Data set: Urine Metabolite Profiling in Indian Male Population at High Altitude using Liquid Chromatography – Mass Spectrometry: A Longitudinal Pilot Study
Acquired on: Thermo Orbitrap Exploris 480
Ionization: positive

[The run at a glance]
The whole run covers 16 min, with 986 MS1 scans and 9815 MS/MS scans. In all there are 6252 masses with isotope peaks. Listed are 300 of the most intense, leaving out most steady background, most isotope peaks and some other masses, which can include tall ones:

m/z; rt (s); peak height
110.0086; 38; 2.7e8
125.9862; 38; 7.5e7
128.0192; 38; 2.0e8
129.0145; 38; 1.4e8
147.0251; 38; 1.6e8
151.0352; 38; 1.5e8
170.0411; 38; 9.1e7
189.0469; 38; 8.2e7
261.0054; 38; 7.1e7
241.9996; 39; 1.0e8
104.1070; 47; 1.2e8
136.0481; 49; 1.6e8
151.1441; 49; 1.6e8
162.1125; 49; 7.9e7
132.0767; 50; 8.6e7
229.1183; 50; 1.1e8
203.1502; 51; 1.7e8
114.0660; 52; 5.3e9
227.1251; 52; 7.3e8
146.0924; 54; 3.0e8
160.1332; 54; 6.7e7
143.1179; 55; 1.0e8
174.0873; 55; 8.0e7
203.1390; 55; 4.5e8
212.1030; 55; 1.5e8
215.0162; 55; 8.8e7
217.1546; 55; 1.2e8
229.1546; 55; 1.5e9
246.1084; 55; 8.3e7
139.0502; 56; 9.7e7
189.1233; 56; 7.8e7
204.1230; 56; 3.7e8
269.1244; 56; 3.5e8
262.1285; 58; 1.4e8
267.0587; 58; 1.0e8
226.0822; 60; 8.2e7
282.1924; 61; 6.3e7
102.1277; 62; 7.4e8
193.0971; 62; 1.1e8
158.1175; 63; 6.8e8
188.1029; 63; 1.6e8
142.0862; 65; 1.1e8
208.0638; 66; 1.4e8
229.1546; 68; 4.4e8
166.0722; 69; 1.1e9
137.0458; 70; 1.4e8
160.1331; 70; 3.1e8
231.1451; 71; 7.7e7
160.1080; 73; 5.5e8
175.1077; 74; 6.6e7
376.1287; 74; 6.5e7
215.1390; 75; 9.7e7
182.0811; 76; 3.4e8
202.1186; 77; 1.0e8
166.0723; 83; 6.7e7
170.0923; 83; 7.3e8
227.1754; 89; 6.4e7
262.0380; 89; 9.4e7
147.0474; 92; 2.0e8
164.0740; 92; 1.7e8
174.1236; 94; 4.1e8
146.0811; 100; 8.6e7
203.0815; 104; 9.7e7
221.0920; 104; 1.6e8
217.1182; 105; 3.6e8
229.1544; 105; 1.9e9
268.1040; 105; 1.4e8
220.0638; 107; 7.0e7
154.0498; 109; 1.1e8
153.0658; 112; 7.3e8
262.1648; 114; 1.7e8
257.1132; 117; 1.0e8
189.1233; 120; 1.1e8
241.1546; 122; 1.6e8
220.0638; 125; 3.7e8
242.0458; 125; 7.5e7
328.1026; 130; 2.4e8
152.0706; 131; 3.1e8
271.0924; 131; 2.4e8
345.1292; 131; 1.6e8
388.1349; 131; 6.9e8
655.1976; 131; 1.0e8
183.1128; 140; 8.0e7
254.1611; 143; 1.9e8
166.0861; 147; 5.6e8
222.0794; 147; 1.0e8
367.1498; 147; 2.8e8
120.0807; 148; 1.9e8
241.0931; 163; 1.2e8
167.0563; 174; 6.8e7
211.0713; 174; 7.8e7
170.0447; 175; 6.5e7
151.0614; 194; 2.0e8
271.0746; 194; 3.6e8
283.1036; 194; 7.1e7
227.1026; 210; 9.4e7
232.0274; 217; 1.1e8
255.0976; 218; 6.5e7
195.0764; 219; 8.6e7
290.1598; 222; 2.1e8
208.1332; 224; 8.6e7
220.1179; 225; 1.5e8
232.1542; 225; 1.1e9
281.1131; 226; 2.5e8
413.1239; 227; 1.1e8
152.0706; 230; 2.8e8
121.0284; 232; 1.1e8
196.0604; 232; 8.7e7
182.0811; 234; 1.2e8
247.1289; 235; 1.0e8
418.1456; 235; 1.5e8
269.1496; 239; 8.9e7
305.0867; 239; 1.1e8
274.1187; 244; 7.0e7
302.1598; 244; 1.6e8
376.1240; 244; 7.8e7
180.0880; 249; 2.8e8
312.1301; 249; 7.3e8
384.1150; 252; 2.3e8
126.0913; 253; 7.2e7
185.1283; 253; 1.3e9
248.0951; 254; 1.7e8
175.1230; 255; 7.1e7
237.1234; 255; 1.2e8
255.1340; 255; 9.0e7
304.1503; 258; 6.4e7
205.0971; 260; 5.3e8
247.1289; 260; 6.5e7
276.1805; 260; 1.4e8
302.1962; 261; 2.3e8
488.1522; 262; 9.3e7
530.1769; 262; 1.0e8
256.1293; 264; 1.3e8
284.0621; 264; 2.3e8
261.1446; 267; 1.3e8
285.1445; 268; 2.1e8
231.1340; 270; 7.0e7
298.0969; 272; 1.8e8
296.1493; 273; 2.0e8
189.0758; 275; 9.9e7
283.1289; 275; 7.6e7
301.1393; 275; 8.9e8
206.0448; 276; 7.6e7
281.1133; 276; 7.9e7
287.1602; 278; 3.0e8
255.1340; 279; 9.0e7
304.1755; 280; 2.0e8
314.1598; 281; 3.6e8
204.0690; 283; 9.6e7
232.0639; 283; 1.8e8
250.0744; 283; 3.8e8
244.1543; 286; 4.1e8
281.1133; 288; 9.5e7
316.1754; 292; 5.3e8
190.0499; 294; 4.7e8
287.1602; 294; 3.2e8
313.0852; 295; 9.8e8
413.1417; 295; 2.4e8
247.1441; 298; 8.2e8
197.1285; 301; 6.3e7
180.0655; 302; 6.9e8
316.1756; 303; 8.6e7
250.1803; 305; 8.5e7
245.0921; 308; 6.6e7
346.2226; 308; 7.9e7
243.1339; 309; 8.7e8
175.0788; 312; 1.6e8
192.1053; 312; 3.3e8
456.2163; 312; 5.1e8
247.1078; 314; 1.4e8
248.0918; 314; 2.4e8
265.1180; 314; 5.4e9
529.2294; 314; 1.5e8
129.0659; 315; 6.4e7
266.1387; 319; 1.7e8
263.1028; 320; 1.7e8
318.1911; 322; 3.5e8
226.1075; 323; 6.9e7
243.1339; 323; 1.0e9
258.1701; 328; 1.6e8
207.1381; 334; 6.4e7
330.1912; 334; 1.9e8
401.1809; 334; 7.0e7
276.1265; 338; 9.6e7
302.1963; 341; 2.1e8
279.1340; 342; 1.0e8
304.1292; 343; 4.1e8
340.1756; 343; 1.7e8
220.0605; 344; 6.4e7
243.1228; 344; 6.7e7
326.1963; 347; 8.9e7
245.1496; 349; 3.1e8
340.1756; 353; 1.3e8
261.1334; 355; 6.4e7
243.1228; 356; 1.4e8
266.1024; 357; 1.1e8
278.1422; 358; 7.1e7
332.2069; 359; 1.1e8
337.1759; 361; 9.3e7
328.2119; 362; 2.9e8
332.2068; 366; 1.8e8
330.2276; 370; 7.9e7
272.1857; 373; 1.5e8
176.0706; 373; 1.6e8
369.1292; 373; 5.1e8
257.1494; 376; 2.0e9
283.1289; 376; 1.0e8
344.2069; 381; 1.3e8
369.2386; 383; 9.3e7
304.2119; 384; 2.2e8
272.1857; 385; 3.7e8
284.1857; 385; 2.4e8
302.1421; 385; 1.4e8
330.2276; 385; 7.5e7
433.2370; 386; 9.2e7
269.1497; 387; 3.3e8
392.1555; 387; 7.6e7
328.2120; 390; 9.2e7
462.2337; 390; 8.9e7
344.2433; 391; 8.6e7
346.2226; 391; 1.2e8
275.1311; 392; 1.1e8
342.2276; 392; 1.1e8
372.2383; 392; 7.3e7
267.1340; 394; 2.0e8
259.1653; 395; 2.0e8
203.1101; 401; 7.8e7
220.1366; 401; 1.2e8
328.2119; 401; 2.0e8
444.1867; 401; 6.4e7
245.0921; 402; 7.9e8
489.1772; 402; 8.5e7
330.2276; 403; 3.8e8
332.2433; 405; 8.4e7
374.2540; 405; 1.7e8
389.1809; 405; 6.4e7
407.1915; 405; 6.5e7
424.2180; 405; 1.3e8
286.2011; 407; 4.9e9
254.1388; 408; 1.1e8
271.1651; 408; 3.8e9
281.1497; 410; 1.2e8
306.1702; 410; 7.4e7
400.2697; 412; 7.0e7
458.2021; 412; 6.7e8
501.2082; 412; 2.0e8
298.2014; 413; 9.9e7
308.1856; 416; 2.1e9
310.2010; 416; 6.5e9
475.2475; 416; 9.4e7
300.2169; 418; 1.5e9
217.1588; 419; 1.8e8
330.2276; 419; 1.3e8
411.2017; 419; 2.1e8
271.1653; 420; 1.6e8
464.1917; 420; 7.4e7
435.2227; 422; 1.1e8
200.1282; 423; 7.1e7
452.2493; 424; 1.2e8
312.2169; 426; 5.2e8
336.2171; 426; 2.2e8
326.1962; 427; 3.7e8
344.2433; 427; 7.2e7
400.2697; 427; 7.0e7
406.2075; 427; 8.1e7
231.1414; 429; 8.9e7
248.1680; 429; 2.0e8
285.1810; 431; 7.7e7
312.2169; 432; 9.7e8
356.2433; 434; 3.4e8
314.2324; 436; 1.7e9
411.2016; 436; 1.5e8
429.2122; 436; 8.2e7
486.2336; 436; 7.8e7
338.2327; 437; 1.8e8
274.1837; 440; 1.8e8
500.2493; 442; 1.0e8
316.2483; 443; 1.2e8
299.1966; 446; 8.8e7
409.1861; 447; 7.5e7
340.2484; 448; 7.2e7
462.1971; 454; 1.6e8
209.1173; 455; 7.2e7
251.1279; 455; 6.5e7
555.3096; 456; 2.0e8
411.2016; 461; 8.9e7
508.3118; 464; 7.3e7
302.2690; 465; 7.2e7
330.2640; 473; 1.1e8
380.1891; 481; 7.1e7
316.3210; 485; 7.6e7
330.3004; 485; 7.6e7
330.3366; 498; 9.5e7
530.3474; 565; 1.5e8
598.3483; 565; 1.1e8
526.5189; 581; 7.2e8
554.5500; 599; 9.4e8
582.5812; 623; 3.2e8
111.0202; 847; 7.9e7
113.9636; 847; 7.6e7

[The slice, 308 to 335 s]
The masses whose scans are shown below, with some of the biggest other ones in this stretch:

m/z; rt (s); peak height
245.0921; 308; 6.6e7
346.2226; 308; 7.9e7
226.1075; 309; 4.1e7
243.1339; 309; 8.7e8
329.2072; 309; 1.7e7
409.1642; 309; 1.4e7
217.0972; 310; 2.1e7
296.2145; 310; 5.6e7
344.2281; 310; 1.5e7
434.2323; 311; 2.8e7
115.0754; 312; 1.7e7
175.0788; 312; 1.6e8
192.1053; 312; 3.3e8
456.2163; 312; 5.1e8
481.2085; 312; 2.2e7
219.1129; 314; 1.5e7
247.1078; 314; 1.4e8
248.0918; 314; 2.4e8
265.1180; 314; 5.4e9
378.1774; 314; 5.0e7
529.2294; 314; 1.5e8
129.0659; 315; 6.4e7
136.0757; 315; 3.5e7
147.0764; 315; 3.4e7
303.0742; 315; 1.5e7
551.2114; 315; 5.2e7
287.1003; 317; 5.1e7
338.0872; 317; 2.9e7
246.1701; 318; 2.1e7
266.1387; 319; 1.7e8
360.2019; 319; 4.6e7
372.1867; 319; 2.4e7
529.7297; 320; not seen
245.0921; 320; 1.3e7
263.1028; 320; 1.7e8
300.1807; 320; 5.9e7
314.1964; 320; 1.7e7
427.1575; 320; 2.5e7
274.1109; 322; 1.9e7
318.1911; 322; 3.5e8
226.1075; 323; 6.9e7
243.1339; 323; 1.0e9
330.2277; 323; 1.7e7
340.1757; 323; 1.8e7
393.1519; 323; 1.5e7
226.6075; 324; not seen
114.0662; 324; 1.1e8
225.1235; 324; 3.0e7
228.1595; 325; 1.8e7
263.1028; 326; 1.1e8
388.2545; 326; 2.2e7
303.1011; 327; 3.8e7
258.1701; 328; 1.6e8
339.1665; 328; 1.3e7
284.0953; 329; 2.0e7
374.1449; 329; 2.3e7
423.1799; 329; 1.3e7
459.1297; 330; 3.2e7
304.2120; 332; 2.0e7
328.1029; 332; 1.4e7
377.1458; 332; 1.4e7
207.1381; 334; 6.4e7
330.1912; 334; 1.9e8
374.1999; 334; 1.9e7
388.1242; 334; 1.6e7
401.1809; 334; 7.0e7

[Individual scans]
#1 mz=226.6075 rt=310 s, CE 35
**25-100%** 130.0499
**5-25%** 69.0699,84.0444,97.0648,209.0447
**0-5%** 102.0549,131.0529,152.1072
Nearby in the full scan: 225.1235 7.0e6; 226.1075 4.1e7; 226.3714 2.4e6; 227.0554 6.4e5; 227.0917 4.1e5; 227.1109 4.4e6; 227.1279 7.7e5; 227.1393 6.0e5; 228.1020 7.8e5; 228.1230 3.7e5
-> Unassigned.

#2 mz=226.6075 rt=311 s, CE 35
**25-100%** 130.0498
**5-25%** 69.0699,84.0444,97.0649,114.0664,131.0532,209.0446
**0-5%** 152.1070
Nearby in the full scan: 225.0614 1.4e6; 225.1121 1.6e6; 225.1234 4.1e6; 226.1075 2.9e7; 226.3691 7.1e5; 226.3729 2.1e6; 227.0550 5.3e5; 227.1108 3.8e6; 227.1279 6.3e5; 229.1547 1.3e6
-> No annotation.

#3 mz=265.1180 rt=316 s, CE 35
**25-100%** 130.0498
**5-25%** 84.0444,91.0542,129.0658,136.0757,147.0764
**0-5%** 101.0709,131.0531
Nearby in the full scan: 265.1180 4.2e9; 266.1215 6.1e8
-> Phenylacetylglutamine, C13H16N2O4, [M+H]+, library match (level 2). SMILES NC(=O)CCC(NC(=O)Cc1ccccc1)C(=O)O. Compound class: Organic acids and derivatives / Carboxylic acids and derivatives.
Peaks:
147.0764 C5H11N2O3+
136.0757 C8H10NO+
130.0498 C5H8NO3+
129.0658 C5H9N2O2+
101.0709 C4H9N2O+
91.0542 C7H7+ benzyl/tropylium
84.0444 C4H6NO+

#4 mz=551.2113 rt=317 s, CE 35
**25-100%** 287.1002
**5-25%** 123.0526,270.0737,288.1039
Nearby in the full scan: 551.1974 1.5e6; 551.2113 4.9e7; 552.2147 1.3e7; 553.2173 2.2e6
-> Appears at about the same time as scan 3, and the two masses fit one molecule, C13H16N2O4, as [M+H]+ there and [2M+Na]+ here. So this ion is probably C26H32N4NaO8+.
Peaks:
287.1002 C13H16N2NaO4+
270.0737 C13H13NNaO4+
123.0526 C4H8N2NaO+

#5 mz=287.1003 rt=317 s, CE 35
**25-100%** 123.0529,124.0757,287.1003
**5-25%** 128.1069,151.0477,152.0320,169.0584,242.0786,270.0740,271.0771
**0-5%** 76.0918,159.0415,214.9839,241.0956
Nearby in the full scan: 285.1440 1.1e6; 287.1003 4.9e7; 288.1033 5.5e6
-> C13H16N2O4, seen as [M+Na]+; assigned to Phenylacetylglutamine, NC(=O)CCC(NC(=O)Cc1ccccc1)C(=O)O. (p = 0.91). Likely class: Carboxylic acids and derivatives.
Peaks:
287.1003 C13H16N2NaO4+ (precursor)
270.0740 C13H13NNaO4+
242.0786 C12H13NNaO3+
241.0956 C12H14N2NaO2+
169.0584 C5H10N2NaO3+
159.0415 C8H8NaO2+
152.0320 C5H7NNaO3+
151.0477 C5H8N2NaO2+
128.1069 C7H14NO+
124.0757 C7H10NO+
123.0529 C4H8N2NaO+
Structure candidates for C13H16N2O4 [M+Na]+, most likely first:
Phenylacetylglutamine, NC(=O)CCC(NC(=O)Cc1ccccc1)C(=O)O: 0.91
not listed: 0.09

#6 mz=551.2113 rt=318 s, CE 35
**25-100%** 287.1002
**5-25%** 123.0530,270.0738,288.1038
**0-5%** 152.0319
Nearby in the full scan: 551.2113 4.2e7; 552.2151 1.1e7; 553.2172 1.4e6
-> Elutes with scan 3, and together they fit one molecule, C13H16N2O4, as [M+H]+ there and [2M+Na]+ here. So this ion is probably C26H32N4NaO8+.
Peaks:
287.1002 C13H16N2NaO4+
270.0738 C13H13NNaO4+
123.0530 C4H8N2NaO+

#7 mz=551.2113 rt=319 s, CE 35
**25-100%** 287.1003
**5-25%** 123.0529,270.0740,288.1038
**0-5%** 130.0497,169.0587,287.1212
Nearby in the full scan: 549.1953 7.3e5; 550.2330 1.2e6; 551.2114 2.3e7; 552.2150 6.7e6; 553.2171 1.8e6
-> Comes out with scan 3, and together they fit one molecule, C13H16N2O4, as [M+H]+ there and [2M+Na]+ here. So this ion is probably C26H32N4NaO8+.
Peaks:
287.1003 C13H16N2NaO4+
270.0740 C13H13NNaO4+
123.0529 C4H8N2NaO+

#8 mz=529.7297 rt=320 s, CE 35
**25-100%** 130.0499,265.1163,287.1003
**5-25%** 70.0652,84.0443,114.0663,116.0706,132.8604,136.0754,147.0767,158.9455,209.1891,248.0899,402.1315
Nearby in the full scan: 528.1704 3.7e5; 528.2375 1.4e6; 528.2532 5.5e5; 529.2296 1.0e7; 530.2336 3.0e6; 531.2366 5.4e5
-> By mass alone: 147.0767 C5H11N2O3+, 136.0754 C8H10NO+, 130.0499 C5H8NO3+, 116.0706 C5H10NO2+, 114.0663 C4H8N3O+, 84.0443 C4H6NO+, 70.0652 C4H8N+.

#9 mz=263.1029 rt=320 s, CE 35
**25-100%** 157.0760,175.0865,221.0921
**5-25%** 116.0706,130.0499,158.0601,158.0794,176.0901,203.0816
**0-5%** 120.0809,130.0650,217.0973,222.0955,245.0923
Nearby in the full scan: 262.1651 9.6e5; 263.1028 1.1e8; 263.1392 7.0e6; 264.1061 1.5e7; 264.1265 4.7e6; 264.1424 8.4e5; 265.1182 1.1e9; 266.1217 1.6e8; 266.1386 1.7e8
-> Likely formula C13H14N2O4 ([M+H]+, ion C13H15N2O4+). (p = 0.97). Likely class: Indoles and derivatives.
Peaks:
245.0923 C13H13N2O3+
221.0921 C11H13N2O3+
217.0973 C12H13N2O2+
203.0816 C11H11N2O2+
175.0865 C10H11N2O+
158.0601 C10H8NO+
157.0760 C10H9N2+
130.0499 C5H8NO3+
116.0706 C5H10NO2+
Structure candidates for C13H14N2O4 [M+H]+, most likely first:
CC(=O)N1C(C(=O)O)CC2(O)c3ccccc3NC12: 0.40
2-acetamido-3-(2-oxo-1,3-dihydroindol-3-yl)propanoic acid, CC(=O)NC(CC1C(=O)Nc2ccccc21)C(=O)O: 0.16
not listed: 0.44

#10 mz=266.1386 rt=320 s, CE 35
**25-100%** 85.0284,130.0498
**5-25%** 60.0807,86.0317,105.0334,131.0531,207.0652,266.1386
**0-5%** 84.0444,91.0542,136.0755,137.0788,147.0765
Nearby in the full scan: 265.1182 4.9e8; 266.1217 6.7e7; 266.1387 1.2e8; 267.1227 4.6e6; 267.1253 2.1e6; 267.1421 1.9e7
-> C14H20NO4, [M]+: Benzoyl-carnitine or an isomer (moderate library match). C[N+](C)(C)CC(CC(=O)O)OC(=O)c1ccccc1. Compound class: Benzene and substituted derivatives.
Peaks:
266.1386 C14H20NO4+ (precursor)
207.0652 C11H11O4+
105.0334 C7H5O+
85.0284 C4H5O2+
60.0807 C3H10N+

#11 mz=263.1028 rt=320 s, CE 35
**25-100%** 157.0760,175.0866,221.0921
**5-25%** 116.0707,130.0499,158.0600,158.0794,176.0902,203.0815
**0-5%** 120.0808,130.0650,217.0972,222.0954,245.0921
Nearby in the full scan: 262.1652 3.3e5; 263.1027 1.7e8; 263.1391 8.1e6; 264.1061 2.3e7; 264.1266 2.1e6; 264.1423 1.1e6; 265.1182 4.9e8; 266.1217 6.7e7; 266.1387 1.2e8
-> Likely formula C13H14N2O4 ([M+H]+, ion C13H15N2O4+). (p = 0.98). Likely class: Indoles and derivatives.
Peaks:
245.0921 C13H13N2O3+
221.0921 C11H13N2O3+
217.0972 C12H13N2O2+
203.0815 C11H11N2O2+
175.0866 C10H11N2O+
158.0600 C10H8NO+
157.0760 C10H9N2+
130.0499 C5H8NO3+
116.0707 C5H10NO2+
Structure candidates for C13H14N2O4 [M+H]+, most likely first:
CC(=O)N1C(C(=O)O)CC2(O)c3ccccc3NC12: 0.40
2-acetamido-3-(2-oxo-1,3-dihydroindol-3-yl)propanoic acid, CC(=O)NC(CC1C(=O)Nc2ccccc21)C(=O)O: 0.16
not listed: 0.44

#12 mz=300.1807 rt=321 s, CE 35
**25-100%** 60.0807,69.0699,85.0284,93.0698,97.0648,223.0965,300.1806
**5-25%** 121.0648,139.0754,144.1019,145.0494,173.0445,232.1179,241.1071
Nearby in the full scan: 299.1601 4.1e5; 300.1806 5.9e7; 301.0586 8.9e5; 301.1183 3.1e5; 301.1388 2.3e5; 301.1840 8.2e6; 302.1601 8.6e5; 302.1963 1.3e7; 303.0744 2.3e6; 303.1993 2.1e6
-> Fragments are those of a acylcarnitine. Mass fits CAR 8:2;O, C15H25NO5, as [M+H]+.
Peaks:
300.1806 C15H26NO5+ (precursor)
241.1071 C12H17O5+
232.1179 C10H18NO5+
223.0965 C12H15O4+
173.0445 C7H9O5+
145.0494 C6H9O4+
144.1019 C7H14NO2+
139.0754 C8H11O2+
121.0648 C8H9O+
97.0648 C6H9O+
93.0698 C7H9+
85.0284 C4H5O2+
69.0699 C5H9+
60.0807 C3H10N+

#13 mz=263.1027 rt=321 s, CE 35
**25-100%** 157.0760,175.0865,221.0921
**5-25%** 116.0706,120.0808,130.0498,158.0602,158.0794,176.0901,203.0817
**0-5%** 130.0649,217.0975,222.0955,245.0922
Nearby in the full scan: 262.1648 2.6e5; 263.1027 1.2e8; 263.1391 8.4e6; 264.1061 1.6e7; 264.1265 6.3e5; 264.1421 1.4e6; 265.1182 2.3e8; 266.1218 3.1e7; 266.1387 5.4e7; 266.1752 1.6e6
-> Likely formula C13H14N2O4 ([M+H]+, ion C13H15N2O4+). (p = 0.98). Likely class: Indoles and derivatives.
Peaks:
245.0922 C13H13N2O3+
221.0921 C11H13N2O3+
217.0975 C12H13N2O2+
203.0817 C11H11N2O2+
175.0865 C10H11N2O+
158.0602 C10H8NO+
157.0760 C10H9N2+
130.0498 C5H8NO3+
120.0808 C8H10N+
116.0706 C5H10NO2+
Structure candidates for C13H14N2O4 [M+H]+, most likely first:
CC(=O)N1C(C(=O)O)CC2(O)c3ccccc3NC12: 0.40
2-acetamido-3-(2-oxo-1,3-dihydroindol-3-yl)propanoic acid, CC(=O)NC(CC1C(=O)Nc2ccccc21)C(=O)O: 0.16
not listed: 0.44

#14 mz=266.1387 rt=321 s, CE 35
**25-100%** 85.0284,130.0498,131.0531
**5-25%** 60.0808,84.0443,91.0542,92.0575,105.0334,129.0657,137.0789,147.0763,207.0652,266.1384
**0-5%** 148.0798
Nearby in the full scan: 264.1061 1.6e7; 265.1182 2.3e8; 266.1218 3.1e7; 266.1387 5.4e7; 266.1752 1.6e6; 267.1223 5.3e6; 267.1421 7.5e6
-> Ion formula C14H20NO4+; adduct and structure open. (p = 1.00).
Peaks:
266.1384 C14H20NO4+ (precursor)
207.0652 C11H11O4+
130.0498 C5H8NO3+
105.0334 C7H5O+
91.0542 C7H7+
85.0284 C4H5O2+
84.0443 C4H6NO+
60.0808 C3H10N+

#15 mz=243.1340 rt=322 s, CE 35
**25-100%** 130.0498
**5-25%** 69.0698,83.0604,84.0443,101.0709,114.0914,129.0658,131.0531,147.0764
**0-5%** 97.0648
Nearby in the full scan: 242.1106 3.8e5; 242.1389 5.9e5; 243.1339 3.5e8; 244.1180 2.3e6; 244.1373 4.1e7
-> Likely formula C11H18N2O4 ([M+H]+, ion C11H19N2O4+). (p = 0.74). Likely class: Carboxylic acids and derivatives.
Peaks:
147.0764 C5H11N2O3+
130.0498 C5H8NO3+
129.0658 C5H9N2O2+
114.0914 C6H12NO+
101.0709 C4H9N2O+
97.0648 C6H9O+
84.0443 C4H6NO+
83.0604 C4H7N2+
69.0698 C5H9+

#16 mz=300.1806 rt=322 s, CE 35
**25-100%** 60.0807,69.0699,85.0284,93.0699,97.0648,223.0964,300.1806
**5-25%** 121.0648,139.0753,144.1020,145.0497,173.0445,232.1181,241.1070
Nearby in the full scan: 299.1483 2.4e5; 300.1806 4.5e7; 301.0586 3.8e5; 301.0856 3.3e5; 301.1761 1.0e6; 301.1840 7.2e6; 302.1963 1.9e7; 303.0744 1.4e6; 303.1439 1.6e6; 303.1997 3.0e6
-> Fragments are those of a acylcarnitine. Mass fits CAR 8:2;O, C15H25NO5, as [M+H]+.
Peaks:
300.1806 C15H26NO5+ (precursor)
241.1070 C12H17O5+
232.1181 C10H18NO5+
223.0964 C12H15O4+
173.0445 C7H9O5+
145.0497 C6H9O4+
144.1020 C7H14NO2+
139.0753 C8H11O2+
121.0648 C8H9O+
97.0648 C6H9O+
93.0699 C7H9+
85.0284 C4H5O2+
69.0699 C5H9+
60.0807 C3H10N+

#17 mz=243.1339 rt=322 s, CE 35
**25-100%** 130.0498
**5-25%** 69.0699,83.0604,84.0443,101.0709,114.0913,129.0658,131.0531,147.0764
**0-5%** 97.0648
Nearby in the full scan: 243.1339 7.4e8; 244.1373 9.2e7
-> Likely formula C11H18N2O4 ([M+H]+, ion C11H19N2O4+). (p = 0.74). Likely class: Carboxylic acids and derivatives.
Peaks:
147.0764 C5H11N2O3+
130.0498 C5H8NO3+
129.0658 C5H9N2O2+
114.0913 C6H12NO+
101.0709 C4H9N2O+
97.0648 C6H9O+
84.0443 C4H6NO+
83.0604 C4H7N2+
69.0699 C5H9+

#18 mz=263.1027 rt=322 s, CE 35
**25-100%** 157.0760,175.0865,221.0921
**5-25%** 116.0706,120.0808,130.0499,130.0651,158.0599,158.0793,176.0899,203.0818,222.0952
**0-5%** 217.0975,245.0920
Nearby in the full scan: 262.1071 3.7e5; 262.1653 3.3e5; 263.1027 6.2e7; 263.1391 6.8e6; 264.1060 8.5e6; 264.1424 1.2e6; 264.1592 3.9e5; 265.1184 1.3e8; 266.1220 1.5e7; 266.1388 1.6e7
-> Likely formula C13H14N2O4 ([M+H]+, ion C13H15N2O4+). (p = 0.97). Likely class: Indoles and derivatives.
Peaks:
245.0920 C13H13N2O3+
221.0921 C11H13N2O3+
217.0975 C12H13N2O2+
203.0818 C11H11N2O2+
175.0865 C10H11N2O+
158.0599 C10H8NO+
157.0760 C10H9N2+
130.0651 C9H8N+
130.0499 C5H8NO3+
120.0808 C8H10N+
116.0706 C5H10NO2+
Structure candidates for C13H14N2O4 [M+H]+, most likely first:
CC(=O)N1C(C(=O)O)CC2(O)c3ccccc3NC12: 0.40
2-acetamido-3-(2-oxo-1,3-dihydroindol-3-yl)propanoic acid, CC(=O)NC(CC1C(=O)Nc2ccccc21)C(=O)O: 0.16
not listed: 0.44

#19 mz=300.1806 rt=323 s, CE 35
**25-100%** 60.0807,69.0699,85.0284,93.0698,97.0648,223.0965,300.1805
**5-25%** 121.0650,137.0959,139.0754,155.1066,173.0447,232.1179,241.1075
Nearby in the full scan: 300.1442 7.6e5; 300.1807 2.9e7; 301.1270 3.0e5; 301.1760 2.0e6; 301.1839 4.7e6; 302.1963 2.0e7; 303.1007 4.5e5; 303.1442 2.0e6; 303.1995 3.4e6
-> Level 3: CAR 8:2;O | C15H25NO5 | [M+H]+.
Peaks:
300.1805 C15H26NO5+ (precursor)
241.1075 C12H17O5+
232.1179 C10H18NO5+
223.0965 C12H15O4+
173.0447 C7H9O5+
155.1066 C9H15O2+
139.0754 C8H11O2+
137.0959 C9H13O+
121.0650 C8H9O+
97.0648 C6H9O+
93.0698 C7H9+
85.0284 C4H5O2+
69.0699 C5H9+
60.0807 C3H10N+

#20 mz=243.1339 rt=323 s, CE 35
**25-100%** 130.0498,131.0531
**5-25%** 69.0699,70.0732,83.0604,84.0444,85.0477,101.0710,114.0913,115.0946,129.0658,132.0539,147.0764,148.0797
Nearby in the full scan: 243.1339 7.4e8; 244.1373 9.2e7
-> Ion formula C11H19N2O4+; adduct and structure open. (p = 1.00). Likely class: Carboxylic acids and derivatives.
Peaks:
147.0764 C5H11N2O3+
130.0498 C5H8NO3+
129.0658 C5H9N2O2+
114.0913 C6H12NO+
101.0710 C4H9N2O+
84.0444 C4H6NO+
83.0604 C4H7N2+
69.0699 C5H9+

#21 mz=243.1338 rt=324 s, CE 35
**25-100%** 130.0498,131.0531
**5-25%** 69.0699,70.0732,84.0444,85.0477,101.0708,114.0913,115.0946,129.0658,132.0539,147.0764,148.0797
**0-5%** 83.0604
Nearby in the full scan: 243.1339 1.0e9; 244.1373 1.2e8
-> Ion formula C11H19N2O4+; adduct and structure open. (p = 1.00). Likely class: Carboxylic acids and derivatives.
Peaks:
147.0764 C5H11N2O3+
130.0498 C5H8NO3+
129.0658 C5H9N2O2+
114.0913 C6H12NO+
101.0708 C4H9N2O+
84.0444 C4H6NO+
83.0604 C4H7N2+
69.0699 C5H9+

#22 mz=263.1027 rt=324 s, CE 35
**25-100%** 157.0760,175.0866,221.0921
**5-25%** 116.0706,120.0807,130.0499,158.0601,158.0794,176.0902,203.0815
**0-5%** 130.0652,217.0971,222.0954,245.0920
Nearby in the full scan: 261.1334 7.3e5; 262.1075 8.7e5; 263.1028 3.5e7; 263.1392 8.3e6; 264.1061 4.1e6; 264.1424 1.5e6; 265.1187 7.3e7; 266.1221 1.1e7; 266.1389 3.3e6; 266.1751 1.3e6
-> Likely formula C13H14N2O4 ([M+H]+, ion C13H15N2O4+). (p = 0.98). Likely class: Indoles and derivatives.
Peaks:
245.0920 C13H13N2O3+
221.0921 C11H13N2O3+
203.0815 C11H11N2O2+
175.0866 C10H11N2O+
158.0601 C10H8NO+
157.0760 C10H9N2+
130.0652 C9H8N+
130.0499 C5H8NO3+
120.0807 C8H10N+
116.0706 C5H10NO2+
Structure candidates for C13H14N2O4 [M+H]+, most likely first:
CC(=O)N1C(C(=O)O)CC2(O)c3ccccc3NC12: 0.40
2-acetamido-3-(2-oxo-1,3-dihydroindol-3-yl)propanoic acid, CC(=O)NC(CC1C(=O)Nc2ccccc21)C(=O)O: 0.16
not listed: 0.44

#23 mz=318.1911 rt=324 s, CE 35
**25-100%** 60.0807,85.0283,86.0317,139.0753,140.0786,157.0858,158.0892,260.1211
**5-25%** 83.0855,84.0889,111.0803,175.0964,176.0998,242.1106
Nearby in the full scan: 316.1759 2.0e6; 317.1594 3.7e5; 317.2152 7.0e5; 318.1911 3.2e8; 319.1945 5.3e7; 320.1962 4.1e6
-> acylcarnitine; CAR 8:1;O2; C15H27NO6; [M+H]+.
Peaks:
175.0964 C8H15O4+
157.0858 C8H13O3+
139.0753 C8H11O2+
111.0803 C7H11O+
85.0283 C4H5O2+
83.0855 C6H11+
60.0807 C3H10N+

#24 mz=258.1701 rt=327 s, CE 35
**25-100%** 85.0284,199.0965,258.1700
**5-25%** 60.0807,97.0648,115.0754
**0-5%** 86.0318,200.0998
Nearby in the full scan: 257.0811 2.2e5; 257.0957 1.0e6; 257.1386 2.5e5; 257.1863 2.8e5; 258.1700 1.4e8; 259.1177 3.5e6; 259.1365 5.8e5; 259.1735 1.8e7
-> CAR 6:1, C13H23NO4, [M+H]+; acylcarnitine by its class-specific fragments.
Peaks:
258.1700 C13H24NO4+ (precursor)
199.0965 C10H15O4+
115.0754 C6H11O2+
97.0648 C6H9O+
85.0284 C4H5O2+
60.0807 C3H10N+

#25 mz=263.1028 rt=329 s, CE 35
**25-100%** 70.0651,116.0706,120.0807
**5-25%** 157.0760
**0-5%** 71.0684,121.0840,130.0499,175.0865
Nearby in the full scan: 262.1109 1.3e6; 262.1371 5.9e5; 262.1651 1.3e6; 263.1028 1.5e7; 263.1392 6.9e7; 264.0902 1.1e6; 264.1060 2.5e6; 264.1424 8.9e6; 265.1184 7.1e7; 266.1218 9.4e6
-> Ion formula C13H15N2O4+; adduct and structure open. (p = 0.92).
Peaks:
175.0865 C10H11N2O+
157.0760 C10H9N2+
120.0807 C8H10N+
116.0706 C5H10NO2+
70.0651 C4H8N+
Structure candidates for C13H14N2O4 [M+H]+, most likely first:
CC(=O)N1C(C(=O)O)CC2(O)c3ccccc3NC12: 0.16
not listed: 0.84

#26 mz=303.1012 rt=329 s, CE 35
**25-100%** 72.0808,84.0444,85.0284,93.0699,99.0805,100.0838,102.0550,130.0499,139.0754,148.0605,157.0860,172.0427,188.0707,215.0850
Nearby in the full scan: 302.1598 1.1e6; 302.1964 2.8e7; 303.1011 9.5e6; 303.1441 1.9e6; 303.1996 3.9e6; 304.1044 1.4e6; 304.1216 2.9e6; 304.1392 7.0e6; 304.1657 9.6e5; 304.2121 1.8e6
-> Likely formula C12H18N2O5S ([M+H]+, ion C12H19N2O5S+). (p = 0.78). Likely class: Carboxylic acids and derivatives.
Peaks:
215.0850 C9H15N2O2S+
188.0707 C11H10NO2+
172.0427 C7H10NO2S+
157.0860 C8H13O3+
148.0605 C5H10NO4+
139.0754 C8H11O2+
130.0499 C5H8NO3+
102.0550 C4H8NO2+
99.0805 C6H11O+
93.0699 C7H9+
85.0284 C4H5O2+
84.0444 C4H6NO+
72.0808 C4H10N+

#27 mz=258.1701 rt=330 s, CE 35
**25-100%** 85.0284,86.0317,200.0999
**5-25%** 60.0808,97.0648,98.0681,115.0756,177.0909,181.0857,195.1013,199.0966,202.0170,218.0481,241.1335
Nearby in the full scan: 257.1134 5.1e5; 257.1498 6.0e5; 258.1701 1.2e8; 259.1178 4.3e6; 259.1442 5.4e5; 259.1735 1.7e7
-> Fragments are those of a acylcarnitine. Mass fits CAR 6:1, C13H23NO4, as [M+H]+.
Peaks:
199.0966 C10H15O4+
195.1013 C11H15O3+
181.0857 C10H13O3+
177.0909 C11H13O2+
115.0756 C6H11O2+
97.0648 C6H9O+
85.0284 C4H5O2+
60.0808 C3H10N+

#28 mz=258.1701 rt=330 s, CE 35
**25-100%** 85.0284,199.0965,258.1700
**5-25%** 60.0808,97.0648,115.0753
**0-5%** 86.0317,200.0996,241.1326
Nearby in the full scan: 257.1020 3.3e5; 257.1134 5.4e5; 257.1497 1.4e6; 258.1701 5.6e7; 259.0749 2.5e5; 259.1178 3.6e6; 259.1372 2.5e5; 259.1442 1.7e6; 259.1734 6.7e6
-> Level 3: CAR 6:1 | C13H23NO4 | [M+H]+.
Peaks:
258.1700 C13H24NO4+ (precursor)
199.0965 C10H15O4+
115.0753 C6H11O2+
97.0648 C6H9O+
85.0284 C4H5O2+
60.0808 C3H10N+

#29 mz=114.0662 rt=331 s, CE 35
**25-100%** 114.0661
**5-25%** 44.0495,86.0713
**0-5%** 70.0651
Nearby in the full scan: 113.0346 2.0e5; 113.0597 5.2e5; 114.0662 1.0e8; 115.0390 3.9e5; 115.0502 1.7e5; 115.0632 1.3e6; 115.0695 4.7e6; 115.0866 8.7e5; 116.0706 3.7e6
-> Likely formula C4H7N3O ([M+H]+, ion C4H8N3O+). (p = 0.91).
Peaks:
114.0661 C4H8N3O+ (precursor)
86.0713 C3H8N3+
44.0495 C2H6N+
Structure candidates for C4H7N3O [M+H]+, most likely first:
Creatinine, CN1CC(=O)NC1=N: 0.36
not listed: 0.64

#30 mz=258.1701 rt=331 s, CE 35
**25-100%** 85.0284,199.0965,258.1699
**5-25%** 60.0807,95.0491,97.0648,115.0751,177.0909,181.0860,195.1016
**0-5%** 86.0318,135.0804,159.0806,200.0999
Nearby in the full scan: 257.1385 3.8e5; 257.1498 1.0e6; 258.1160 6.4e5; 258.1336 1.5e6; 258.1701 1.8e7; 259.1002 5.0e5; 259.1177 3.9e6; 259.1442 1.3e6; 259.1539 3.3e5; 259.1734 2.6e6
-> Fragments are those of a acylcarnitine. Mass fits CAR 6:1, C13H23NO4, as [M+H]+.
Peaks:
258.1699 C13H24NO4+ (precursor)
199.0965 C10H15O4+
195.1016 C11H15O3+
181.0860 C10H13O3+
177.0909 C11H13O2+
159.0806 C11H11O+
135.0804 C9H11O+
115.0751 C6H11O2+
97.0648 C6H9O+
95.0491 C6H7O+
85.0284 C4H5O2+
60.0807 C3H10N+

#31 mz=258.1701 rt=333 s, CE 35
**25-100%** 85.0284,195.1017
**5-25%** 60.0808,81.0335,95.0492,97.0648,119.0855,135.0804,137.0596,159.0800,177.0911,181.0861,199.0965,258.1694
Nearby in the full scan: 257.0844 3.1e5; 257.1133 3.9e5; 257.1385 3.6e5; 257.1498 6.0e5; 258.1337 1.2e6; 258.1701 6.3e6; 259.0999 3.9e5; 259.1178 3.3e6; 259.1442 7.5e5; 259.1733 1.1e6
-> [M+H]+ of CAR 6:1, C13H23NO4 (rule-based lipid annotation).
Peaks:
258.1694 C13H24NO4+ (precursor)
199.0965 C10H15O4+
195.1017 C11H15O3+
181.0861 C10H13O3+
177.0911 C11H13O2+
159.0800 C11H11O+
137.0596 C8H9O2+
135.0804 C9H11O+
119.0855 C9H11+
97.0648 C6H9O+
95.0492 C6H7O+
85.0284 C4H5O2+
81.0335 C5H5O+
60.0808 C3H10N+

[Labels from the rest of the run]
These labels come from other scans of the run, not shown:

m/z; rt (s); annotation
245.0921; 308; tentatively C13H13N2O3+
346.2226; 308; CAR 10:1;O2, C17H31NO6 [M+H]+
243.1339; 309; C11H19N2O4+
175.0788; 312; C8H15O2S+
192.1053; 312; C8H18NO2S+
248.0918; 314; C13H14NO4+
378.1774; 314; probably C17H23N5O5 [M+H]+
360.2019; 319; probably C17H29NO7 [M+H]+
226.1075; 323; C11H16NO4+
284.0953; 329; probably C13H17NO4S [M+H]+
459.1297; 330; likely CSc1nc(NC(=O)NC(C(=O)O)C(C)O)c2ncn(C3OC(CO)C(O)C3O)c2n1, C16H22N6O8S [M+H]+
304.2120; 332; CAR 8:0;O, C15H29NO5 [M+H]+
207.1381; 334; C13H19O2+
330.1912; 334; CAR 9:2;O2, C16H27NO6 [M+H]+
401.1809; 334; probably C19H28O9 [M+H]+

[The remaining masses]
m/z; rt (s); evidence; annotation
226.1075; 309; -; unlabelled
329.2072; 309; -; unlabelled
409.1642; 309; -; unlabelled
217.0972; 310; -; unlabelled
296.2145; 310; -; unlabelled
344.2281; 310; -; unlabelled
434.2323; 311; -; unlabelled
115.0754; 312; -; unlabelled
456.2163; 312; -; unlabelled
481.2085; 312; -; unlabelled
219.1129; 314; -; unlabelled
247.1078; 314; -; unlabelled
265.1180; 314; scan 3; putatively Phenylacetylglutamine, C13H16N2O4 [M+H]+
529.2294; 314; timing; probably [2M+H]+ of the molecule that gives 265.1180 (putatively Phenylacetylglutamine)
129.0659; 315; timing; probably an in-source fragment of the molecule that gives 265.1180 (putatively Phenylacetylglutamine)
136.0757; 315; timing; probably an in-source fragment of the molecule that gives 265.1180 (putatively Phenylacetylglutamine)
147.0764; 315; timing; probably an in-source fragment of the molecule that gives 265.1180 (putatively Phenylacetylglutamine)
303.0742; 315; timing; probably [M+K]+ of the molecule that gives 265.1180 (putatively Phenylacetylglutamine)
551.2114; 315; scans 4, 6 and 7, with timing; probably [2M+Na]+ of the molecule that gives 265.1180 (putatively Phenylacetylglutamine)
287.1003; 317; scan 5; Phenylacetylglutamine, C13H16N2O4 [M+Na]+
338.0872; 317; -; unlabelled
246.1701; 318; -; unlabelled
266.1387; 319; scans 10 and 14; tentatively Benzoyl-carnitine or an isomer, C14H20NO4 [M]+
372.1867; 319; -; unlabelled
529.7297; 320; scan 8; unlabelled
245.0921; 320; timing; probably [M+H-H2O]+ of the molecule that gives 263.1028 (C13H14N2O4)
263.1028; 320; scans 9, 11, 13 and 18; probably C13H14N2O4 [M+H]+
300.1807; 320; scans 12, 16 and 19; CAR 8:2;O, C15H25NO5 [M+H]+
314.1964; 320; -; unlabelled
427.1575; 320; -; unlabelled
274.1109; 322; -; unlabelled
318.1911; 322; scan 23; CAR 8:1;O2, C15H27NO6 [M+H]+
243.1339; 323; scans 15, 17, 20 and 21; probably C11H18N2O4 [M+H]+
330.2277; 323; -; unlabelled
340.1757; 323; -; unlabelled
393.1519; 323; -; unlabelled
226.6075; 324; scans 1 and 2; unlabelled
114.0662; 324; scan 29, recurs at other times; probably C4H7N3O [M+H]+ (perhaps background, or a peak's tail)
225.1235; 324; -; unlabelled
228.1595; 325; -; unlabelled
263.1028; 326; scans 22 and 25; probably C13H14N2O4 [M+H]+
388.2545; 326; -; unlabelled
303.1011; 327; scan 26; probably C12H18N2O5S [M+H]+
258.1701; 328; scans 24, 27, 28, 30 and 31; CAR 6:1, C13H23NO4 [M+H]+
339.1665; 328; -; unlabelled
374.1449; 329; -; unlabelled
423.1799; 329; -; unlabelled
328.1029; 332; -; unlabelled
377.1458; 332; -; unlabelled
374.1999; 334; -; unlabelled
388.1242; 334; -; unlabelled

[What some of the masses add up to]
- At 314 s, 7 masses probably come from one molecule, putatively Phenylacetylglutamine (C13H16N2O4): 265.1180 [M+H]+, 303.0742 [M+K]+, 529.2294 [2M+H]+, 551.2114 [2M+Na]+, 129.0659 fragment, 136.0757 fragment and 147.0764 fragment.
- At 320 s, 2 masses probably come from one molecule, C13H14N2O4: 263.1028 [M+H]+ and 245.0921 [M+H-H2O]+.